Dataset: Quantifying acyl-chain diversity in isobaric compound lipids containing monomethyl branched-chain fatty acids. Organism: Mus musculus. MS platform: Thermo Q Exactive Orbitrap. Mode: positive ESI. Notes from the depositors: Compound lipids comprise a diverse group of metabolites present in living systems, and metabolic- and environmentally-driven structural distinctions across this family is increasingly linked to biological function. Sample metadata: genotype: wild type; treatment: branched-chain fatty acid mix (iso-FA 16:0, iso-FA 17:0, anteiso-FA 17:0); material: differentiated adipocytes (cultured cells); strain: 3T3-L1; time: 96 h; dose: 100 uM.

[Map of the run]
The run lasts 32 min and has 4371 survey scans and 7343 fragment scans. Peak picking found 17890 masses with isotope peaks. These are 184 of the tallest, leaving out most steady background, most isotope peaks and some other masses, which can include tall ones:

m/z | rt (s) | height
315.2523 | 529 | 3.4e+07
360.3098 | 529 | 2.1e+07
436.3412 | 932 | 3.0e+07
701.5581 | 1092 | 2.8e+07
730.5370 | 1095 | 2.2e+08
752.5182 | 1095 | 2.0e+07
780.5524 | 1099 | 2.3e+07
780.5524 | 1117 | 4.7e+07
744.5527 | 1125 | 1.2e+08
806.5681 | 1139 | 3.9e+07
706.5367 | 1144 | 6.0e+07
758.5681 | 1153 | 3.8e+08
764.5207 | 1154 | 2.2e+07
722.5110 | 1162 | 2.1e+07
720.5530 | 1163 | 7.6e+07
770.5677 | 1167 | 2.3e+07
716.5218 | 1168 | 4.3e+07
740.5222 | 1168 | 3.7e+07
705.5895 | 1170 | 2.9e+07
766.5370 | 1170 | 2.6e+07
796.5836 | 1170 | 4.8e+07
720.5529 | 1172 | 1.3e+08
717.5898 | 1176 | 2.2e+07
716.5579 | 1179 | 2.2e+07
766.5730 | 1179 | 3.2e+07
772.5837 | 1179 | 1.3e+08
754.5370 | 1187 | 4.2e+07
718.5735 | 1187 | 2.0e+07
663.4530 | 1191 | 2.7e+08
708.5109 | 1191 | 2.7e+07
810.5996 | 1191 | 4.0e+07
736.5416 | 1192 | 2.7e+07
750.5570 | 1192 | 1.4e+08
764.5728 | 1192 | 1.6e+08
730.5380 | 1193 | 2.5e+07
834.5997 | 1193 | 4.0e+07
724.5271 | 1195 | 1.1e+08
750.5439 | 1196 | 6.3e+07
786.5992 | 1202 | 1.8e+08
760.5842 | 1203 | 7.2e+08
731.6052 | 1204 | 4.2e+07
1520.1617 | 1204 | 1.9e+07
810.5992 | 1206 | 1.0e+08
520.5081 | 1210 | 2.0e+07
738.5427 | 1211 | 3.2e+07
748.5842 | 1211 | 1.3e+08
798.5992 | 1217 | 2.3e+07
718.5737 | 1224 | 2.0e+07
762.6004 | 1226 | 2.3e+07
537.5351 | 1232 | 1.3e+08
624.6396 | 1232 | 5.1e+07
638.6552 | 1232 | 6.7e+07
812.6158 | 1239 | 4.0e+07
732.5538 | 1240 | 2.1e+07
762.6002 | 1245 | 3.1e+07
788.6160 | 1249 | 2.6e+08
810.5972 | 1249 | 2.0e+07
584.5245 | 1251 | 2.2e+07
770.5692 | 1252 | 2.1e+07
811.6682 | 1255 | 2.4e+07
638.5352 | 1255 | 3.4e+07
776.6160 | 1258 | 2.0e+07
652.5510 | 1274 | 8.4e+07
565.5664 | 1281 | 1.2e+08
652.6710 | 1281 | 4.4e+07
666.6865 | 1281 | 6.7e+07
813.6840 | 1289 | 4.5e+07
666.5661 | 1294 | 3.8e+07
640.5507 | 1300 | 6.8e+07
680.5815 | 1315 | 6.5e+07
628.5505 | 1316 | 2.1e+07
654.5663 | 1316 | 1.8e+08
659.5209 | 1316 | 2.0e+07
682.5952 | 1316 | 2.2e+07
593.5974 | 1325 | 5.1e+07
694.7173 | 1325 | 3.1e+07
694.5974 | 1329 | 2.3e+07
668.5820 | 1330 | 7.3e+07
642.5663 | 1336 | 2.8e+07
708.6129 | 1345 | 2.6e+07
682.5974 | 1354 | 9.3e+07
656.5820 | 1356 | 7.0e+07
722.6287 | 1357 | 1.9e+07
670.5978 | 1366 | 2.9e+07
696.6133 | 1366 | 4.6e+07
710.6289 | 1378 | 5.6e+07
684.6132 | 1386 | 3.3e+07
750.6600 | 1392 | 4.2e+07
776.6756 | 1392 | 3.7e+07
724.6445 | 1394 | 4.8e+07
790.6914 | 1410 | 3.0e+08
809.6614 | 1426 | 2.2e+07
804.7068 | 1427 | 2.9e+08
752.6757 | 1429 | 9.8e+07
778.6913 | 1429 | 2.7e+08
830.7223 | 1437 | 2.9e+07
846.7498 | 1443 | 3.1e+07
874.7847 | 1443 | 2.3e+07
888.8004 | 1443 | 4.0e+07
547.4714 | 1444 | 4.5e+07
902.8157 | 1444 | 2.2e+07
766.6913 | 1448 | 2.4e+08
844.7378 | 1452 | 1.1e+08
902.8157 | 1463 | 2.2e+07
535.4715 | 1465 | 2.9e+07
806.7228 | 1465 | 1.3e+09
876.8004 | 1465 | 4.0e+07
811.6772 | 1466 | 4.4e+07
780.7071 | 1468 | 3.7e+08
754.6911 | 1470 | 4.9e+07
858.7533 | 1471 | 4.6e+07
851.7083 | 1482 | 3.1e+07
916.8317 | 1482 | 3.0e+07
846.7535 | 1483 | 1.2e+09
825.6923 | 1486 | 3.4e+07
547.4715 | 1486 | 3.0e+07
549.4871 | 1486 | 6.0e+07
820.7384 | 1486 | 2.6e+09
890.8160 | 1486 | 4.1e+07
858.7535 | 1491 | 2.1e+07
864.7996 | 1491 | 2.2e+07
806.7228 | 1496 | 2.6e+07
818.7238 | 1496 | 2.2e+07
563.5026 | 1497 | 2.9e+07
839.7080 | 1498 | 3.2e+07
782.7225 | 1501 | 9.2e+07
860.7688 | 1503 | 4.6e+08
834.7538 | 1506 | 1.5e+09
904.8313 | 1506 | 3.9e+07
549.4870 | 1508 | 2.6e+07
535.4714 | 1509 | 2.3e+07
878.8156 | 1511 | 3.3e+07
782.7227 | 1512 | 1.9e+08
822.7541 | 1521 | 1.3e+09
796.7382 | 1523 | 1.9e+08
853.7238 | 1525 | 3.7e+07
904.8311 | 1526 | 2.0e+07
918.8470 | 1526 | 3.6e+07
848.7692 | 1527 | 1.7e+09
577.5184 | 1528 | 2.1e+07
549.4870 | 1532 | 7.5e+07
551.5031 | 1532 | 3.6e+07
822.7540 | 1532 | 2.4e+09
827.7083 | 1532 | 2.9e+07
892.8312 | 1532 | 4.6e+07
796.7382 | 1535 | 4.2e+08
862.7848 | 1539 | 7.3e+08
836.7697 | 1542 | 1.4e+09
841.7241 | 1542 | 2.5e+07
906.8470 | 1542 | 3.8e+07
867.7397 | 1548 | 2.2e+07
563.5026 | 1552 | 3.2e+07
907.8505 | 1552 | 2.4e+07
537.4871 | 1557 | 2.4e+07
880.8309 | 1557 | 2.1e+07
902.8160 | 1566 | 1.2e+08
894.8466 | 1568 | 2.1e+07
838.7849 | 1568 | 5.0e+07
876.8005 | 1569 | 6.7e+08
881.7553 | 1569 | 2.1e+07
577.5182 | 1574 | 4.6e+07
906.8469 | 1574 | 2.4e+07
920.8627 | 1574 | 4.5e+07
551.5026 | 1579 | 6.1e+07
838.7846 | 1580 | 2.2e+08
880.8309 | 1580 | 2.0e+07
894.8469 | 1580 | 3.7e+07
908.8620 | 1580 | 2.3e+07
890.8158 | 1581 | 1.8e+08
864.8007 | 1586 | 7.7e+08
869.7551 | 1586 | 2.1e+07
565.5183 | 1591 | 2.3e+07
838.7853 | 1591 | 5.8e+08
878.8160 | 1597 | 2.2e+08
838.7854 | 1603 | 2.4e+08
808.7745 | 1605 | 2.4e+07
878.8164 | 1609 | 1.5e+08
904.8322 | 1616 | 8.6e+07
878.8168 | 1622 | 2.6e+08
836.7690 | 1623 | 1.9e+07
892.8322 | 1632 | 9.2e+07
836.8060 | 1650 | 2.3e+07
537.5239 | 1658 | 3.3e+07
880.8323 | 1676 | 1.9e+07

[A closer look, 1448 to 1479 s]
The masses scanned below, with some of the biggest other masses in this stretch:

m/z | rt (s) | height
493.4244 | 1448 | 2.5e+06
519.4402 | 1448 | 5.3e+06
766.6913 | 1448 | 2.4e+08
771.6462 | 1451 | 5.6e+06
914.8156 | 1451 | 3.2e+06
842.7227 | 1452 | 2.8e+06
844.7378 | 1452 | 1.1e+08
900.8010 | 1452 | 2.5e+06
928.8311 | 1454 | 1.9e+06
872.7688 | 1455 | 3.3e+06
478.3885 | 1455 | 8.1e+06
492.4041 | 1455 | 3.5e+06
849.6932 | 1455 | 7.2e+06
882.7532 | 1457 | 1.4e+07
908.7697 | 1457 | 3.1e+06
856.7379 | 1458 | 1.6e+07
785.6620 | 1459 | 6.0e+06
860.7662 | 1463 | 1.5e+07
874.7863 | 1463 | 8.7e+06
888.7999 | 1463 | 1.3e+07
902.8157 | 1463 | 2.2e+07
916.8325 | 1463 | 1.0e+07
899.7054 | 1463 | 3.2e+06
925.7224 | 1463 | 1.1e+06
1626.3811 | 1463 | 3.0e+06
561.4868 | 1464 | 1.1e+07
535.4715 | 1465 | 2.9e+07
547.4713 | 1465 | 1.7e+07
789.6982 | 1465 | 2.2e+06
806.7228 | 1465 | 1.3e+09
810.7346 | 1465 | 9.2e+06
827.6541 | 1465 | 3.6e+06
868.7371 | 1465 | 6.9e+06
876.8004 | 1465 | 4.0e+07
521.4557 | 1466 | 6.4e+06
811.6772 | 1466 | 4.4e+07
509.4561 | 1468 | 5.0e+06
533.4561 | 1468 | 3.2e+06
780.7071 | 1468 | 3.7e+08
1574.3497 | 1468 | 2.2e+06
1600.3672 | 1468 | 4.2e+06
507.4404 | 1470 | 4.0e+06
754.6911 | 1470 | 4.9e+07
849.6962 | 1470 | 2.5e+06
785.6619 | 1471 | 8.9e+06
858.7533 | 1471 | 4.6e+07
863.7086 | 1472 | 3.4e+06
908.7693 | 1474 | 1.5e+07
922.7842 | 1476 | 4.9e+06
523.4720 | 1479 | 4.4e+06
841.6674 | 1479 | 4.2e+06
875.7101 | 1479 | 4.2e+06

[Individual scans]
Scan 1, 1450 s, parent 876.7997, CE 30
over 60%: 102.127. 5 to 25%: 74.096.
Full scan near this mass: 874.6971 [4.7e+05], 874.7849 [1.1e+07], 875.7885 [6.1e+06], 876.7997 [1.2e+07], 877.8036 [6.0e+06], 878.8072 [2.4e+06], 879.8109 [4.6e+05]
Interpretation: Tentative composition C55H106NO6+. Class: Glycerolipids.

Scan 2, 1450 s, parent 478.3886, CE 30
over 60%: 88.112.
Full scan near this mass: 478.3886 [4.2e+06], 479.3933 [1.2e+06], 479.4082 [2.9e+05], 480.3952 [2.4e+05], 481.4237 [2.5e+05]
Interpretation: Ion formula C29H52NO4+; adduct and structure open. Class: Steroids and steroid derivatives. A better scan would help confirm this.
Peak formulas, by exact mass:
  88.112 C5H14N+

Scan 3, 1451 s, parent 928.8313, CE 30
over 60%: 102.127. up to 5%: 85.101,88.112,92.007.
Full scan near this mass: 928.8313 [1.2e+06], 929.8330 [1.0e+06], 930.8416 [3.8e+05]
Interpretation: Tentative composition C59H110NO6+.

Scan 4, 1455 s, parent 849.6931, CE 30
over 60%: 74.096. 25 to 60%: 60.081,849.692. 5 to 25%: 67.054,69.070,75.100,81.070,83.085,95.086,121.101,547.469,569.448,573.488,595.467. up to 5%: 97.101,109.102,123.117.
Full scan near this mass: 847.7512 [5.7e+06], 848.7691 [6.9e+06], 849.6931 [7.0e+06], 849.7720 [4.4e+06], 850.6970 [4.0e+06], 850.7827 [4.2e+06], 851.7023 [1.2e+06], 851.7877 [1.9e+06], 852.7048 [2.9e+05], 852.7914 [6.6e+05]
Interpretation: Ion formula C53H94NaO6+; adduct and structure open. Much of the strong signal is not assigned to this ion.

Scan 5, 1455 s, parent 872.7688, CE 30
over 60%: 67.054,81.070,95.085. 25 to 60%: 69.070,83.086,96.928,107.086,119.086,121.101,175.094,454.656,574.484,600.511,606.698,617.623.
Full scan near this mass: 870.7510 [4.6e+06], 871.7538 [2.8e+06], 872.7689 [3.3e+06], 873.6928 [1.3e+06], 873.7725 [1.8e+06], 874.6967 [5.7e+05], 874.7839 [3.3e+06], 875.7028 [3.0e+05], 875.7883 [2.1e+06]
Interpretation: Tentative composition C55H102NO6+.
Peak formulas, by exact mass:
  67.054 C5H7+
  69.070 C5H9+
  81.070 C6H9+
  83.086 C6H11+
  95.085 C7H11+
  107.086 C8H11+
  119.086 C9H11+
  121.101 C9H13+
  600.511 C39H68O4+•
  617.623 C42H81O2+

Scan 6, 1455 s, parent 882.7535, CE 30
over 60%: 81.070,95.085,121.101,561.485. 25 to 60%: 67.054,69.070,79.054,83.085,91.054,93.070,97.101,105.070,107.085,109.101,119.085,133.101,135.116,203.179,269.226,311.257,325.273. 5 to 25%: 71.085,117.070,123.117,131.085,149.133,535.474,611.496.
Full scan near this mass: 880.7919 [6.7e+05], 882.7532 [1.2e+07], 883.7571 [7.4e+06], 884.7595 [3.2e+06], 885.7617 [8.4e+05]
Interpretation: Ion formula C56H100NO6+; adduct and structure open. Class: Glycerolipids.
Peak formulas, by exact mass:
  67.054 C5H7+
  69.070 C5H9+
  71.085 C5H11+
  79.054 C6H7+
  81.070 C6H9+
  83.085 C6H11+
  91.054 C7H7+
  93.070 C7H9+
  95.085 C7H11+
  97.101 C7H13+
  105.070 C8H9+
  107.085 C8H11+
  109.101 C8H13+
  117.070 C9H9+
  119.085 C9H11+
  121.101 C9H13+
  123.117 C9H15+
  131.085 C10H11+
  133.101 C10H13+
  135.116 C10H15+
  149.133 C11H17+
  203.179 C15H23+
  269.226 C20H29+
  311.257 C19H35O3+
  325.273 C20H37O3+
  535.474 C37H61NO+•
  561.485 C36H65O4+

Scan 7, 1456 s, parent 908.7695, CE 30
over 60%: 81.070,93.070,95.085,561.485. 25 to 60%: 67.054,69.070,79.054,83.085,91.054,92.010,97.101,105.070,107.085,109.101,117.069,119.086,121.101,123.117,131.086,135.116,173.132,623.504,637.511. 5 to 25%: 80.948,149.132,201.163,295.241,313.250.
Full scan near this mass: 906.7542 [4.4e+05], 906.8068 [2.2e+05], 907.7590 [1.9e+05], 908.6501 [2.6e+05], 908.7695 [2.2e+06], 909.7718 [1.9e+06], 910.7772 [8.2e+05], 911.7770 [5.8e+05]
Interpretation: Ion C58H102NO6+, likely [M+NH4]+ of C58H98O6; structure open. Class: Glycerolipids.
Peak formulas, by exact mass:
  67.054 C5H7+
  69.070 C5H9+
  79.054 C6H7+
  81.070 C6H9+
  83.085 C6H11+
  91.054 C7H7+
  93.070 C7H9+
  95.085 C7H11+
  97.101 C7H13+
  105.070 C8H9+
  107.085 C8H11+
  109.101 C8H13+
  117.069 C9H9+
  119.086 C9H11+
  121.101 C9H13+
  123.117 C9H15+
  131.086 C10H11+
  135.116 C10H15+
  149.132 C11H17+
  173.132 C13H17+
  201.163 C15H21+
  295.241 C22H31+
  561.485 C36H65O4+
  623.504 C41H67O4+

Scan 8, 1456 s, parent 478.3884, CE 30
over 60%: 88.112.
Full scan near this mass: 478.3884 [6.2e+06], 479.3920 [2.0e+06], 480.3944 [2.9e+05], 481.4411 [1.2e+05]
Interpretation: Ion formula C29H52NO4+; adduct and structure open. Class: Steroids and steroid derivatives. A better scan would help confirm this.
Peak formulas, by exact mass:
  88.112 C5H14N+

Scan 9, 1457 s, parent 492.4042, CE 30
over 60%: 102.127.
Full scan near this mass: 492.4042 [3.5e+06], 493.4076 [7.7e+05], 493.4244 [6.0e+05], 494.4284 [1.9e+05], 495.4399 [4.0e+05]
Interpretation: Tentative composition C30H54NO4+.

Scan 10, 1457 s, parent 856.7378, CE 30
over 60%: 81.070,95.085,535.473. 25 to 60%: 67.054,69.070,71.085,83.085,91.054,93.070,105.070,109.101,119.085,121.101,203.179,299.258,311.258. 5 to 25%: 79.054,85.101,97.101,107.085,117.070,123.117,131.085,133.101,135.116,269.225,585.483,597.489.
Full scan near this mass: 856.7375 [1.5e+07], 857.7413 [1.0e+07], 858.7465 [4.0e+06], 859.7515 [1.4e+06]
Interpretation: Ion formula C54H98NO6+; adduct and structure open. Class: Glycerolipids.
Peak formulas, by exact mass:
  67.054 C5H7+
  69.070 C5H9+
  71.085 C5H11+
  79.054 C6H7+
  81.070 C6H9+
  83.085 C6H11+
  85.101 C6H13+
  91.054 C7H7+
  93.070 C7H9+
  95.085 C7H11+
  97.101 C7H13+
  105.070 C8H9+
  107.085 C8H11+
  109.101 C8H13+
  117.070 C9H9+
  119.085 C9H11+
  121.101 C9H13+
  123.117 C9H15+
  131.085 C10H11+
  133.101 C10H13+
  135.116 C10H15+
  203.179 C15H23+
  269.225 C20H29+
  299.258 C18H35O3+
  311.258 C19H35O3+
  535.473 C37H61NO+•

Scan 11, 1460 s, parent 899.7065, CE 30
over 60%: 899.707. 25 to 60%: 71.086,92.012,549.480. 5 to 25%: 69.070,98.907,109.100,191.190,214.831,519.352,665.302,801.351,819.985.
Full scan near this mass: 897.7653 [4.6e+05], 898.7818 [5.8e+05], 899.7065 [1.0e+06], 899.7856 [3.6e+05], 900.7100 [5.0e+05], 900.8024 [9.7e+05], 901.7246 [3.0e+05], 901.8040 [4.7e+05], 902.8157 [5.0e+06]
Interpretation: Ion formula C57H96NaO6+; adduct and structure open. A better scan would help confirm this. Much of the strong signal is not assigned to this ion.

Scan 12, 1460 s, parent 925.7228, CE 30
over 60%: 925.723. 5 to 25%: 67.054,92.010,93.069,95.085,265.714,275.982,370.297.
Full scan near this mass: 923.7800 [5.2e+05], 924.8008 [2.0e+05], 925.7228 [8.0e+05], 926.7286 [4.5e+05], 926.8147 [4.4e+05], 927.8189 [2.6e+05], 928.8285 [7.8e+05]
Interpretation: Tentative composition C59H98NaO6+.
Peak formulas, by exact mass:
  67.054 C5H7+
  93.069 C7H9+
  95.085 C7H11+
  925.723 C59H98NaO6+ (precursor)

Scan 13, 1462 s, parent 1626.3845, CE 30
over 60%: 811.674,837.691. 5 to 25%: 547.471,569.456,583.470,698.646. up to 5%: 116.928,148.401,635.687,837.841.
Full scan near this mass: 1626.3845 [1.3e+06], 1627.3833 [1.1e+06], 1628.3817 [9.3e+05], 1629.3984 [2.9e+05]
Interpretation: Tentative composition C104H185O12+. This ion alone may not settle the call. Much of the strong signal is not assigned to this ion.

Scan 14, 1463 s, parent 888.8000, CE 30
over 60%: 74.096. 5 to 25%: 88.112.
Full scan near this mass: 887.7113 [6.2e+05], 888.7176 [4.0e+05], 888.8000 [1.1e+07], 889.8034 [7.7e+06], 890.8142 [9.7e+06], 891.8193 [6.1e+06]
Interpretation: Tentative composition C56H106NO6+.

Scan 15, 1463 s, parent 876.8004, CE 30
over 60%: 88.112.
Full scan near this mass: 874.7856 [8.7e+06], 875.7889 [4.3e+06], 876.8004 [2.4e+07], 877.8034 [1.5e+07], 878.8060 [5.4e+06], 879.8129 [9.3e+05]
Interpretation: Tentative composition C55H106NO6+.

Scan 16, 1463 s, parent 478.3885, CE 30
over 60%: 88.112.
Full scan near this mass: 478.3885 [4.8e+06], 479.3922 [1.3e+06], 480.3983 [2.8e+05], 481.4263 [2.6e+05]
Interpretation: Tentative composition C29H52NO4+. Class: Steroids and steroid derivatives. A better scan would help confirm this.
Peak formulas, by exact mass:
  88.112 C5H14N+

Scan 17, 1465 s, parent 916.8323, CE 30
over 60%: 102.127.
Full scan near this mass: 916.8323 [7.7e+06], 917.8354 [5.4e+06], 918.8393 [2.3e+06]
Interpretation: Ion formula C58H110NO6+; adduct and structure open. Class: Glycerolipids.

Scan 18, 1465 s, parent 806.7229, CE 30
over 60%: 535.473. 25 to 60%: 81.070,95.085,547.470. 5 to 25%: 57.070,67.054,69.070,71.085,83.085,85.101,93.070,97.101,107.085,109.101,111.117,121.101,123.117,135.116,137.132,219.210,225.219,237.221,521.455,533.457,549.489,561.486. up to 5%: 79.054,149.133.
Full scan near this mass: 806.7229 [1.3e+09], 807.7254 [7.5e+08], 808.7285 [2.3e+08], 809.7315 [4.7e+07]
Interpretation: [M+NH4]+ of TG 47:2, C50H92O6 (rule-based lipid annotation). Only the total of carbons and double bonds is known.
Peak formulas, by exact mass:
  57.070 C4H9+
  67.054 C5H7+
  69.070 C5H9+
  71.085 C5H11+
  79.054 C6H7+
  81.070 C6H9+
  83.085 C6H11+
  85.101 C6H13+
  93.070 C7H9+
  95.085 C7H11+
  97.101 C7H13+
  107.085 C8H11+
  109.101 C8H13+
  111.117 C8H15+
  121.101 C9H13+
  123.117 C9H15+
  135.116 C10H15+
  137.132 C10H17+
  149.133 C11H17+
  219.210 C16H27+
  237.221 C16H29O+
  521.455 C33H61O4+
  533.457 C34H61O4+
  547.470 C35H63O4+
  561.486 C36H65O4+

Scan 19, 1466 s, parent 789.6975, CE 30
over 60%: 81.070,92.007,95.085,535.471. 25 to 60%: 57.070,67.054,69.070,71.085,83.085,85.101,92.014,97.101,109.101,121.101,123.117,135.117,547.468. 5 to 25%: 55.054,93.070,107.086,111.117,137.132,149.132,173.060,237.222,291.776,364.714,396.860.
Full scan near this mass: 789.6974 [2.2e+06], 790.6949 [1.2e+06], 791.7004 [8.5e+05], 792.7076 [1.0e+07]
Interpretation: Appears at about the same time as scan 18, and together they fit one molecule, C50H92O6, as [M+NH4]+ there and [M+H]+ here. That would make the ion C50H93O6+.
Peak formulas, by exact mass:
  55.054 C4H7+
  57.070 C4H9+
  67.054 C5H7+
  69.070 C5H9+
  71.085 C5H11+
  81.070 C6H9+
  83.085 C6H11+
  85.101 C6H13+
  93.070 C7H9+
  95.085 C7H11+
  97.101 C7H13+
  107.086 C8H11+
  109.101 C8H13+
  111.117 C8H15+
  121.101 C9H13+
  123.117 C9H15+
  135.117 C10H15+
  137.132 C10H17+
  149.132 C11H17+
  535.471 C34H63O4+

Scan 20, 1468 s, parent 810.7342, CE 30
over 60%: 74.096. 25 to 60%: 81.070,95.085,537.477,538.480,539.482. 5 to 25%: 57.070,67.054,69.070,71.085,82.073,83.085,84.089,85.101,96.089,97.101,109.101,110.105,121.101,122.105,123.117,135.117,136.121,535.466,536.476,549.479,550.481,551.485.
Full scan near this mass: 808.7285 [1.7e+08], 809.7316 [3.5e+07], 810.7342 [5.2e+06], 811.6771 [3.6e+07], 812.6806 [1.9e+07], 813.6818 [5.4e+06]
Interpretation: Low-mass fragments fit 135.117 C10H15+, 121.101 C9H13+, 109.101 C8H13+, 97.101 C7H13+, 95.085 C7H11+, 85.101 C6H13+, 83.085 C6H11+, 81.070 C6H9+, 74.096 C4H12N+, 71.085 C5H11+, 69.070 C5H9+, 67.054 C5H7+, 57.070 C4H9+. No confident formula. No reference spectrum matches.

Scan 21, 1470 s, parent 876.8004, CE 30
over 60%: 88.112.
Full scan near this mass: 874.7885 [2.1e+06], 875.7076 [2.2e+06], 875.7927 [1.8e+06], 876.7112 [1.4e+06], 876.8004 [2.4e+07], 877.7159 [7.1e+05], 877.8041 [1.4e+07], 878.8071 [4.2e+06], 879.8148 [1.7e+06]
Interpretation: Tentative composition C55H106NO6+.

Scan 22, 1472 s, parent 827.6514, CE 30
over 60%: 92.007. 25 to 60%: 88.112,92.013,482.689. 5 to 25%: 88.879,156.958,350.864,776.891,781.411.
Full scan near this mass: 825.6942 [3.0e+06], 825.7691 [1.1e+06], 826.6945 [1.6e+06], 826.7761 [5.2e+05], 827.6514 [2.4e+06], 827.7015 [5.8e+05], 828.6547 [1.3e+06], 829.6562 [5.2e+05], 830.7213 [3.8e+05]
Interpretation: Comes out with scan 18, and together they fit one molecule, C50H92O6, as [M+NH4]+ there and [M+K]+ here. The ion is then C50H92KO6+.

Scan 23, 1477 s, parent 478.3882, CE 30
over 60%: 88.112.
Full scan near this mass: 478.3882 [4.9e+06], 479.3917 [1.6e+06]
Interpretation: Tentative composition C29H52NO4+. Class: Steroids and steroid derivatives.
Peak formulas, by exact mass:
  88.112 C5H14N+

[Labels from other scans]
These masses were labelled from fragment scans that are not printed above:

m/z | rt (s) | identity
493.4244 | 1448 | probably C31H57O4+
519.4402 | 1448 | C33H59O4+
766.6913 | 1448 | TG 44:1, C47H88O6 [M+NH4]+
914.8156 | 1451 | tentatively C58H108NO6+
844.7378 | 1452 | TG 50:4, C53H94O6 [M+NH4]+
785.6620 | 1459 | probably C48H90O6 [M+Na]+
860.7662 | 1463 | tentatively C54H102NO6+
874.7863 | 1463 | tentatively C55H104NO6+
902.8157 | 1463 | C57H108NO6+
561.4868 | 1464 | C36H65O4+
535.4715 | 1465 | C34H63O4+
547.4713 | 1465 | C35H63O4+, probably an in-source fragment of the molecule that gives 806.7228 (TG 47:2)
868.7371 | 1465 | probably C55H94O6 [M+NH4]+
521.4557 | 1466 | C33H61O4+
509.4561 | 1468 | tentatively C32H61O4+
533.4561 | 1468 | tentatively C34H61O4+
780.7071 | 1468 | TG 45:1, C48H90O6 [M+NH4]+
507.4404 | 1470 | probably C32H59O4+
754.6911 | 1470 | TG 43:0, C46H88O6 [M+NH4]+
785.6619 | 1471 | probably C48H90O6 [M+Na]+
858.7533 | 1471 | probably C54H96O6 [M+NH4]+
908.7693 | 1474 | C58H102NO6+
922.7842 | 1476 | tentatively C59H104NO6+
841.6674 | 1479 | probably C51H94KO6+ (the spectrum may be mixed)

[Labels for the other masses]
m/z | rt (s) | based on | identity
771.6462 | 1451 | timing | probably [M+Na]+ of the molecule that gives 766.6913 (TG 44:1)
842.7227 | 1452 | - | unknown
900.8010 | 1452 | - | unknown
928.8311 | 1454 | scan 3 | tentatively C59H110NO6+
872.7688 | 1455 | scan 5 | tentatively C55H102NO6+
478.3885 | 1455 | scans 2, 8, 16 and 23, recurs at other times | probably C29H52NO4+ (perhaps background, or a peak's tail)
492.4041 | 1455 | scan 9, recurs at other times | tentatively C30H54NO4+ (perhaps background, or a peak's tail)
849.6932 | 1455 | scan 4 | probably C53H94NaO6+ (the spectrum may be mixed)
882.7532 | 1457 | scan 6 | C56H100NO6+
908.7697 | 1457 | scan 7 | probably C58H98O6 [M+NH4]+
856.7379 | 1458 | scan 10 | C54H98NO6+
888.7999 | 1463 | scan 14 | tentatively C56H106NO6+
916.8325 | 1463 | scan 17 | C58H110NO6+
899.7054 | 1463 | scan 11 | probably C57H96NaO6+ (the spectrum may be mixed)
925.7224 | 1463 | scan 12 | tentatively C59H98NaO6+
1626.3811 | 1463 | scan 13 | tentatively C104H185O12+ (the spectrum may be mixed)
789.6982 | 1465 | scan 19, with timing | probably [M+H]+ of the molecule that gives 806.7228 (TG 47:2)
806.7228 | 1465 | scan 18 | TG 47:2, C50H92O6 [M+NH4]+
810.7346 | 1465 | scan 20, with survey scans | probably an isotope peak of 806.7228
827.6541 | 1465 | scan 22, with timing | probably [M+K]+ of the molecule that gives 806.7228 (TG 47:2)
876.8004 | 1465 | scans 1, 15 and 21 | tentatively C55H106NO6+
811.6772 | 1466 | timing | probably [M+Na]+ of the molecule that gives 806.7228 (TG 47:2)
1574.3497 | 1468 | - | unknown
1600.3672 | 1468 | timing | probably [2M+Na]+ of the molecule that gives 806.7228 (TG 47:2)
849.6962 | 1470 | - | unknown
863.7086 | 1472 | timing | probably [M+Na]+ of the molecule that gives 858.7533 (C54H96O6)
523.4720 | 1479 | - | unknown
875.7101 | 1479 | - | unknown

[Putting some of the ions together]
- At 1448 s, 2 masses probably come from one molecule, TG 44:1 (C47H88O6): 766.6913 [M+NH4]+ and 771.6462 [M+Na]+.
- At 1465 s, 6 masses probably come from one molecule, TG 47:2 (C50H92O6): 806.7228 [M+NH4]+, 789.6982 [M+H]+, 811.6772 [M+Na]+, 827.6541 [M+K]+, 1600.3672 [2M+Na]+ and 547.4713 fragment.
- At 1471 s, 2 masses probably come from one molecule, C54H96O6: 858.7533 [M+NH4]+ and 863.7086 [M+Na]+.